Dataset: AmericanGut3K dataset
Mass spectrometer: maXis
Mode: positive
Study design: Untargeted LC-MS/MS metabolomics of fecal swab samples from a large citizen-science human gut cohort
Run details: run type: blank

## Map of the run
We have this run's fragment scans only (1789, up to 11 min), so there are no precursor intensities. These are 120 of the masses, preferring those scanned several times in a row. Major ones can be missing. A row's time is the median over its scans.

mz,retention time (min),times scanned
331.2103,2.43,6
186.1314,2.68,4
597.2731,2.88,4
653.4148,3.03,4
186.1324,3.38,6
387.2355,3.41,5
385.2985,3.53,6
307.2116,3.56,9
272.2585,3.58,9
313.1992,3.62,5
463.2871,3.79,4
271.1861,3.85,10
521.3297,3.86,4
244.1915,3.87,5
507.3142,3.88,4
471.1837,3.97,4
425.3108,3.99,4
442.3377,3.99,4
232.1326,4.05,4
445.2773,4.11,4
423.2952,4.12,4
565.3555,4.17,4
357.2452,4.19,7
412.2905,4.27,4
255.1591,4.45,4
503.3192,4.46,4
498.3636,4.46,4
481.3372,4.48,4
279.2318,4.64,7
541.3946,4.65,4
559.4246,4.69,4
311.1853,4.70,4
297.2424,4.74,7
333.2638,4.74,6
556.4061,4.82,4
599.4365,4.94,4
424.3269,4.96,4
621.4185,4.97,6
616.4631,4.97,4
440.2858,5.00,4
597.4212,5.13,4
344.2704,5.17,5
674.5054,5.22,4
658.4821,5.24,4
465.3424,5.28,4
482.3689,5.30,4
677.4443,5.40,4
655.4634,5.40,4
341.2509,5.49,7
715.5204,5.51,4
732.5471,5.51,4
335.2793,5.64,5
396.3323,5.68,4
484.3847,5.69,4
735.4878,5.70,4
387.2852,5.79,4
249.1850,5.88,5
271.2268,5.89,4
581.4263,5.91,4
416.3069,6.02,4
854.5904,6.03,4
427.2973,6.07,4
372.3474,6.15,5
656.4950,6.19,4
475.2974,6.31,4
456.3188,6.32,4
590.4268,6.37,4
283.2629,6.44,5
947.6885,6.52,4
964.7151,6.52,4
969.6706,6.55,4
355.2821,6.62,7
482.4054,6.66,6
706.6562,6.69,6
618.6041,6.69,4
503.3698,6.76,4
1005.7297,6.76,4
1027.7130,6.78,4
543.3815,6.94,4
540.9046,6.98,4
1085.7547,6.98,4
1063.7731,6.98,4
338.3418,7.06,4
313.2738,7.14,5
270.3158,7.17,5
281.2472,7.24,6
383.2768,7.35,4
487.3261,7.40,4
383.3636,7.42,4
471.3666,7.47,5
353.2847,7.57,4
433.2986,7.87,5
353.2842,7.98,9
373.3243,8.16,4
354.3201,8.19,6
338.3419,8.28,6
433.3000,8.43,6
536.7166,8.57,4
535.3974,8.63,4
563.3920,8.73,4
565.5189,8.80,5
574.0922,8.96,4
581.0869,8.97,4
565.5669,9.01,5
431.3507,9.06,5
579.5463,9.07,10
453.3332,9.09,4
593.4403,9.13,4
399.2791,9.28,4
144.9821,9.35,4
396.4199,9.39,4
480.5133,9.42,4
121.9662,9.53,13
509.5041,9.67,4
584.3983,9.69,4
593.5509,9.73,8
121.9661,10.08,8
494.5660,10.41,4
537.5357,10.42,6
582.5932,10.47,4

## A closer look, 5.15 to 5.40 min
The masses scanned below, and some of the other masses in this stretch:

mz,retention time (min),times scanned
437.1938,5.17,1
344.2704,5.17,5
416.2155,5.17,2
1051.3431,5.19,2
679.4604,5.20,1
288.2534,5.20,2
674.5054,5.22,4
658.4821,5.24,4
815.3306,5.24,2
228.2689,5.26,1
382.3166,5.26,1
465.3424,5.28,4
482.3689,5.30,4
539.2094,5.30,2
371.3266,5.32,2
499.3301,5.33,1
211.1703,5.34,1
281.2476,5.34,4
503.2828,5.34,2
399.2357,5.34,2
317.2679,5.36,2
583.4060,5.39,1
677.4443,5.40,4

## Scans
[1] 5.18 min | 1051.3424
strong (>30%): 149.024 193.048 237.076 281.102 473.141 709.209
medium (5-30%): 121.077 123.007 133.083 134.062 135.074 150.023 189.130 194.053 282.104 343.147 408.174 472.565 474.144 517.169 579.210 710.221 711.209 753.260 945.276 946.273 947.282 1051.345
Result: Ion formula C52H59O23+; adduct and structure open. Class: Benzene and substituted derivatives.
Annotated peaks: 1051.345 = C52H59O23+ (precursor); 947.282 = C44H51O23+ (C8H8 lost); 946.273 = C44H50O23+•; 945.276 = C48H49O20+ (C4H10O3 lost); 709.209 = C36H37O15+; 579.210 = C21H39O18+; 517.169 = C26H29O11+; 473.141 = C24H25O10+; 343.147 = C27H19+; 281.102 = C14H17O6+; 237.076 = C12H13O5+; 149.024 = C8H5O3+
Structure candidates for C52H58O23 [M+H]+, most likely first: 0.20 Cochphthester G, O=C(OCCOCCO)c1ccccc1C(=O)OCCOCCOC(=O)c1ccccc1C(=O)OCCOCCOC(=O)c1ccccc1C(=O)OCCOCCOC(=O)c1ccccc1C(=O)OCCOCCO; 0.80 none of these

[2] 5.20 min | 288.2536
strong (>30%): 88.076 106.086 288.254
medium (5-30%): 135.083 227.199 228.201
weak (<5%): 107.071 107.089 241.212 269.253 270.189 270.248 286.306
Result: [M+H]+ of C16H33NO3; a weak lead is CCCCCCCCCCCCCNC(CO)C(=O)O or something close to it. This scan alone may not settle the call.
Annotated peaks: 288.254 = C16H34NO3+ (precursor); 227.199 = C14H27O2+ (C2H7NO lost); 107.071 = C4H11O3+ (C12H23N lost); 106.086 = C4H12NO2+ (C12H22O lost); 88.076 = C4H10NO+
Structure candidates for C16H33NO3 [M+H]+, most likely first: 0.09 CCCCCCCCCCCCCNC(CO)C(=O)O; 0.06 2-(dodecylamino)-4-hydroxybutanoic acid, CCCCCCCCCCCCNC(CCO)C(=O)O; 0.85 none of these

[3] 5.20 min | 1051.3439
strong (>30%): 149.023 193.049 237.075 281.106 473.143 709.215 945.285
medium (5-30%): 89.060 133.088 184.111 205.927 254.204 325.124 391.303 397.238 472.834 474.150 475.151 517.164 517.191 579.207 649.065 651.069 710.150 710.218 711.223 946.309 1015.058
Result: [M+H]+ of C52H58O23; best candidate, uncertain: Cochphthester G, O=C(OCCOCCO)c1ccccc1C(=O)OCCOCCOC(=O)c1ccccc1C(=O)OCCOCCOC(=O)c1ccccc1C(=O)OCCOCCOC(=O)c1ccccc1C(=O)OCCOCCO.
Annotated peaks: 946.309 = C45H54O22+•; 945.285 = C48H49O20+ (C4H10O3 lost); 711.223 = C36H39O15+; 651.069 = C23H23O22+; 649.065 = C27H21O19+; 579.207 = C28H35O13+; 517.164 = C33H25O6+; 475.151 = C31H23O5+; 473.143 = C24H25O10+; 397.238 = C25H33O4+; 391.303 = C21H43O6+; 237.075 = C12H13O5+; 193.049 = C10H9O4+; 149.023 = C8H5O3+; 89.060 = C4H9O2+
Structure candidates for C52H58O23 [M+H]+, most likely first: 0.63 Cochphthester G, O=C(OCCOCCO)c1ccccc1C(=O)OCCOCCOC(=O)c1ccccc1C(=O)OCCOCCOC(=O)c1ccccc1C(=O)OCCOCCOC(=O)c1ccccc1C(=O)OCCOCCO; 0.37 none of these

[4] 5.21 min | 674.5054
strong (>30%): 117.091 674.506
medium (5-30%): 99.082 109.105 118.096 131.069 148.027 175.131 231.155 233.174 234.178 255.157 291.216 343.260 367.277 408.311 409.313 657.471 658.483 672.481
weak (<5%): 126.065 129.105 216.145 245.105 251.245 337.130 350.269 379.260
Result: Ion formula probably C33H72NO12+. This scan alone may not settle the call.

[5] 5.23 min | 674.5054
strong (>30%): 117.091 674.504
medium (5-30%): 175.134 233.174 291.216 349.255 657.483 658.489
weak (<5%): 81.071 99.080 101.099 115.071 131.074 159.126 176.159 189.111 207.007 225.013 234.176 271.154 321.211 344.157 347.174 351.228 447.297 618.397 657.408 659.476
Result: [M+NH4]+ of C33H68O12; a weak lead is PPG (11), CC(O)COC(C)COC(C)COC(C)COC(C)COC(C)COC(C)COC(C)COC(C)COC(C)COC(C)CO or something close to it. This scan alone may not settle the call.
Annotated peaks: 674.504 = C33H72NO12+ (precursor); 344.157 = C12H26NO10+; 291.216 = C15H31O5+; 271.154 = C14H23O5+; 233.174 = C12H25O4+; 189.111 = C9H17O4+; 175.134 = C9H19O3+; 117.091 = C6H13O2+; 99.080 = C6H11O+; 81.071 = C6H9+
Structure candidates for C33H68O12 [M+NH4]+, most likely first: 0.29 PPG (11), CC(O)COC(C)COC(C)COC(C)COC(C)COC(C)COC(C)COC(C)COC(C)COC(C)COC(C)CO; 0.71 none of these

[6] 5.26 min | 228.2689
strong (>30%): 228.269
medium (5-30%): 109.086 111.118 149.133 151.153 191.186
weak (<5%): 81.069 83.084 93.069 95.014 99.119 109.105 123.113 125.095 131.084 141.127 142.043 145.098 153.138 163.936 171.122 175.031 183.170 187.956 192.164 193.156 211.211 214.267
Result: No annotation.

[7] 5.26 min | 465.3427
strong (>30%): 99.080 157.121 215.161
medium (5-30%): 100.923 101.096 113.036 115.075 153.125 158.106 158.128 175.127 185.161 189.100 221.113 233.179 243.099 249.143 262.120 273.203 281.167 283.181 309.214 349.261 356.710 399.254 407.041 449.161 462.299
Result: Ion formula C24H49O8+; adduct and structure open. Some main peaks are unassigned, so the spectrum may be mixed.

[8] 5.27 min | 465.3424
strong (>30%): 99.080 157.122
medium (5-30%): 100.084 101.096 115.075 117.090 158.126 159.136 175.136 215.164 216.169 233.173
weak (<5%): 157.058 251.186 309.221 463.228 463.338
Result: Ion C24H49O8+, likely [M+H]+ of C24H48O8; structure open.
Annotated peaks: 233.173 = C12H25O4+; 215.164 = C12H23O3+; 157.122 = C9H17O2+; 117.090 = C6H13O2+; 115.075 = C6H11O2+; 101.096 = C6H13O+; 99.080 = C6H11O+
Structure candidates for C24H48O8 [M+H]+, most likely first: 0.16 C=CCOCC(C)OCC(C)OCC(C)OCC(C)OCC(C)OCC(C)OCC(C)O (in silico); 0.03 CCC(C)(C)C(=O)OCC(C)OCC(C)OCC(C)OCC(C)OCC(C)OCC(C)O; 0.81 none of these

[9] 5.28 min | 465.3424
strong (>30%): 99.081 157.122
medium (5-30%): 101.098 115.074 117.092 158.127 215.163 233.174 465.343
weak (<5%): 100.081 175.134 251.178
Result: Ion formula C24H49O8+; adduct and structure open.
Annotated peaks: 465.343 = C24H49O8+ (precursor); 233.174 = C12H25O4+; 215.163 = C12H23O3+; 157.122 = C9H17O2+; 115.074 = C6H11O2+; 99.081 = C6H11O+

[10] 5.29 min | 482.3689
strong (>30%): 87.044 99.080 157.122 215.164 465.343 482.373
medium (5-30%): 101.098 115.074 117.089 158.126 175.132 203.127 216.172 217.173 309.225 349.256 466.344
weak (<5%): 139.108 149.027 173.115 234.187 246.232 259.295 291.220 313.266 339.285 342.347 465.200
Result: Comes out with scan 8, and the two masses fit one molecule, C24H48O8, as [M+H]+ there and [M+NH4]+ here. Going by this scan only: Losses from the precursor: NH3 to 465.343. By mass alone: 87.044 C4H7O2+.

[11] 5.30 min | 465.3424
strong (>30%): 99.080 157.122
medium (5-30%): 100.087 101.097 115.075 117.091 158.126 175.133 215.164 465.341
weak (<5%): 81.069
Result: Ion formula C24H49O8+; adduct and structure open.
Annotated peaks: 465.341 = C24H49O8+ (precursor); 215.164 = C12H23O3+; 175.133 = C9H19O3+; 157.122 = C9H17O2+; 117.091 = C6H13O2+; 115.075 = C6H11O2+; 101.097 = C6H13O+; 99.080 = C6H11O+

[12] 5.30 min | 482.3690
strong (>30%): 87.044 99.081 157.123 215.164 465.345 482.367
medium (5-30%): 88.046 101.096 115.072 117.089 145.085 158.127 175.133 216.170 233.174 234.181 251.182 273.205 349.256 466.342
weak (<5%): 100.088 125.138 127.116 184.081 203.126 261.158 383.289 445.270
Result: Appears at about the same time as scan 8, and the two masses fit one molecule, C24H48O8, as [M+H]+ there and [M+NH4]+ here. The ion is then C24H52NO8+.
Annotated peaks: 482.367 = C24H52NO8+ (precursor); 349.256 = C18H37O6+ (C6H15NO2 lost); 233.174 = C12H25O4+; 215.164 = C12H23O3+; 203.126 = C10H19O4+; 184.081 = C5H14NO6+; 175.133 = C9H19O3+; 157.123 = C9H17O2+; 145.085 = C7H13O3+; 101.096 = C6H13O+; 99.081 = C6H11O+; 87.044 = C4H7O2+

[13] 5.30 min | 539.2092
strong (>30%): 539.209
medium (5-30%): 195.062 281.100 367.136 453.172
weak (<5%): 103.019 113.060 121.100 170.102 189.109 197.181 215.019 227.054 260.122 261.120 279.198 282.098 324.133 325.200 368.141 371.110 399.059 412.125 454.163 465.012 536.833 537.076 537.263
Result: Ion formula probably C24H36NaO12+.
Annotated peaks: 539.209 = C24H36NaO12+ (precursor); 453.172 = C20H30NaO10+ (C4H6O2 lost); 325.200 = C18H29O5+; 227.054 = C10H11O6+; 215.019 = C8H7O7+; 195.062 = C8H12NaO4+; 121.100 = C9H13+; 113.060 = C6H9O2+

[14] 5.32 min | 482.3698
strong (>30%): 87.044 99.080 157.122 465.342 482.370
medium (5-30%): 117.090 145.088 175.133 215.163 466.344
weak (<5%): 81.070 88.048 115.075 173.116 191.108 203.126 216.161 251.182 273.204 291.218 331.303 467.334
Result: Appears at about the same time as scan 8, and the two masses fit one molecule, C24H48O8, as [M+H]+ there and [M+NH4]+ here. That would make the ion C24H52NO8+.
Annotated peaks: 482.370 = C24H52NO8+ (precursor); 465.342 = C24H49O8+ (NH3 lost); 215.163 = C12H23O3+; 175.133 = C9H19O3+; 173.116 = C9H17O3+; 157.122 = C9H17O2+; 115.075 = C6H11O2+; 99.080 = C6H11O+; 87.044 = C4H7O2+; 81.070 = C6H9+

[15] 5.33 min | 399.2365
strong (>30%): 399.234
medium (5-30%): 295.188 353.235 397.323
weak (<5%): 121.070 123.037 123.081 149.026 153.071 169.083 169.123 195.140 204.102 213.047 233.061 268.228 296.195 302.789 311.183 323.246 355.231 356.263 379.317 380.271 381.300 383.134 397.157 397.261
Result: By mass alone: 169.123 C10H17O2+, 123.081 C8H11O+.

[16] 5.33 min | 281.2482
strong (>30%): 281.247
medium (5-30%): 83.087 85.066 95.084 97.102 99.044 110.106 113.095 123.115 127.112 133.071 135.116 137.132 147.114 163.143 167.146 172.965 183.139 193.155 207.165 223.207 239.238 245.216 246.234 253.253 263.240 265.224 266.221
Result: Ion formula C18H33O2+; adduct and structure open. Possibly formed in the source.

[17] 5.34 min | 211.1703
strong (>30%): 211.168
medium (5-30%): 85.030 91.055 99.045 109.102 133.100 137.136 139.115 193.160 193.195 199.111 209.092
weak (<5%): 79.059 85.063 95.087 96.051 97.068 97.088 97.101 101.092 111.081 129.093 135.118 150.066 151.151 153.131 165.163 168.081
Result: Ion formula probably C13H23O2+.

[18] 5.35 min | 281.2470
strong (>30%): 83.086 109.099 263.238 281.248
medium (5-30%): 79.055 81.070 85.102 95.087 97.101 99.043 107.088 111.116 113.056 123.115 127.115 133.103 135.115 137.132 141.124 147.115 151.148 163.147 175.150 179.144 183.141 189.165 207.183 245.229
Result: Ion formula C18H33O2+; adduct and structure open. This scan alone may not settle the call.

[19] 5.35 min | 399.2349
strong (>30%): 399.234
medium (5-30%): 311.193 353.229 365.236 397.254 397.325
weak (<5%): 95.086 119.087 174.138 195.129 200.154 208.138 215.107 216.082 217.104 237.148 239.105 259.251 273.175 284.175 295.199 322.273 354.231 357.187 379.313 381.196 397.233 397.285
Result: Losses from the precursor: C3H6 to 357.187, CH2O2 to 353.229. By mass alone: 95.086 C7H11+.

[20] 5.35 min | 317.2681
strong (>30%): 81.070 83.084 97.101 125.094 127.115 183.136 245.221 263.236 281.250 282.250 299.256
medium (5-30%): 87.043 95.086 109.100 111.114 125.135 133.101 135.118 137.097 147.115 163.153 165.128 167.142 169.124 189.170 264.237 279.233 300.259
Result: Ion formula C18H37O4+; adduct and structure open.

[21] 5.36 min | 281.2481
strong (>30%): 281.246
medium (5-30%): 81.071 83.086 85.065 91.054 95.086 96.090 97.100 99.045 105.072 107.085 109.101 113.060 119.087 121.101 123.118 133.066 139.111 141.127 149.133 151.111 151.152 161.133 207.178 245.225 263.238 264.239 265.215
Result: Ion formula C18H33O2+; adduct and structure open. Possibly formed in the source.
Annotated peaks: 281.246 = C18H33O2+ (precursor); 265.215 = C17H29O2+ (CH4 lost); 263.238 = C18H31O+ (H2O lost); 245.225 = C18H29+ (2 H2O lost); 151.111 = C10H15O+ (C8H18O lost); 149.133 = C11H17+ (C7H16O2 lost); 141.127 = C9H17O+ (C9H16O lost); 139.111 = C9H15O+ (C9H18O lost); 123.118 = C9H15+ (C9H18O2 lost); 121.101 = C9H13+ (C9H20O2 lost); 113.060 = C6H9O2+ (C12H24 lost); 109.101 = C8H13+ (C10H20O2 lost); 107.085 = C8H11+ (C10H22O2 lost); 95.086 = C7H11+ (C11H22O2 lost); 91.054 = C7H7+; 85.065 = C5H9O+ (C13H24O lost); 83.086 = C6H11+ (C12H22O2 lost)

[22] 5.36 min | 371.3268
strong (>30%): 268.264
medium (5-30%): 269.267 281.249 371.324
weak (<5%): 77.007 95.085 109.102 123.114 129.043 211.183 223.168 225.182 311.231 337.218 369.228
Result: Ion formula C21H43N2O3+; adduct and structure open.
Annotated peaks: 371.324 = C21H43N2O3+ (precursor); 268.264 = C17H34NO+ (C4H9NO2 lost); 95.085 = C7H11+

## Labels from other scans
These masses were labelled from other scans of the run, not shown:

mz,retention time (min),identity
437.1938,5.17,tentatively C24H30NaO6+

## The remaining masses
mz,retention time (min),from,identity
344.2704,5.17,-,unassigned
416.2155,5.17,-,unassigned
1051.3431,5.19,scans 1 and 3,"tentatively Cochphthester G, C52H58O23 [M+H]+"
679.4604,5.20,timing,"probably [M+Na]+ of the molecule that gives 674.5054 (tentatively PPG (11) or an isomer), usually a lab contaminant"
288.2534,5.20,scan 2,"tentatively CCCCCCCCCCCCCNC(CO)C(=O)O or an isomer, C16H33NO3 [M+H]+"
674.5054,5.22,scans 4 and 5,"tentatively PPG (11) or an isomer, C33H68O12 [M+NH4]+, usually a lab contaminant"
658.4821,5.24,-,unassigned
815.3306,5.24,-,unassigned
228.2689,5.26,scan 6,unassigned
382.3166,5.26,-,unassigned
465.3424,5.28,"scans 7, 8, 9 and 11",probably C24H48O8 [M+H]+
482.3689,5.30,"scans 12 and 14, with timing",probably [M+NH4]+ of the molecule that gives 465.3424 (C24H48O8)
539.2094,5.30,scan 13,tentatively C24H36NaO12+
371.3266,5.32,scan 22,C21H43N2O3+
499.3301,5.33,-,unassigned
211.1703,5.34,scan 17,tentatively C13H23O2+
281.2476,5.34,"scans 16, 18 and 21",probably C18H33O2+
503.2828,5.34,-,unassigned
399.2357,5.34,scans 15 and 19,unassigned
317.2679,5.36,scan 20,probably C18H37O4+
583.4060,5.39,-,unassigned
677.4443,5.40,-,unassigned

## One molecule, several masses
- At 5.22 min, 2 masses probably come from one molecule, tentatively PPG (11) or an isomer (C33H68O12), usually a lab contaminant: 674.5054 [M+NH4]+ and 679.4604 [M+Na]+.
- At 5.28 min, 2 masses probably come from one molecule, C24H48O8: 465.3424 [M+H]+ and 482.3689 [M+NH4]+.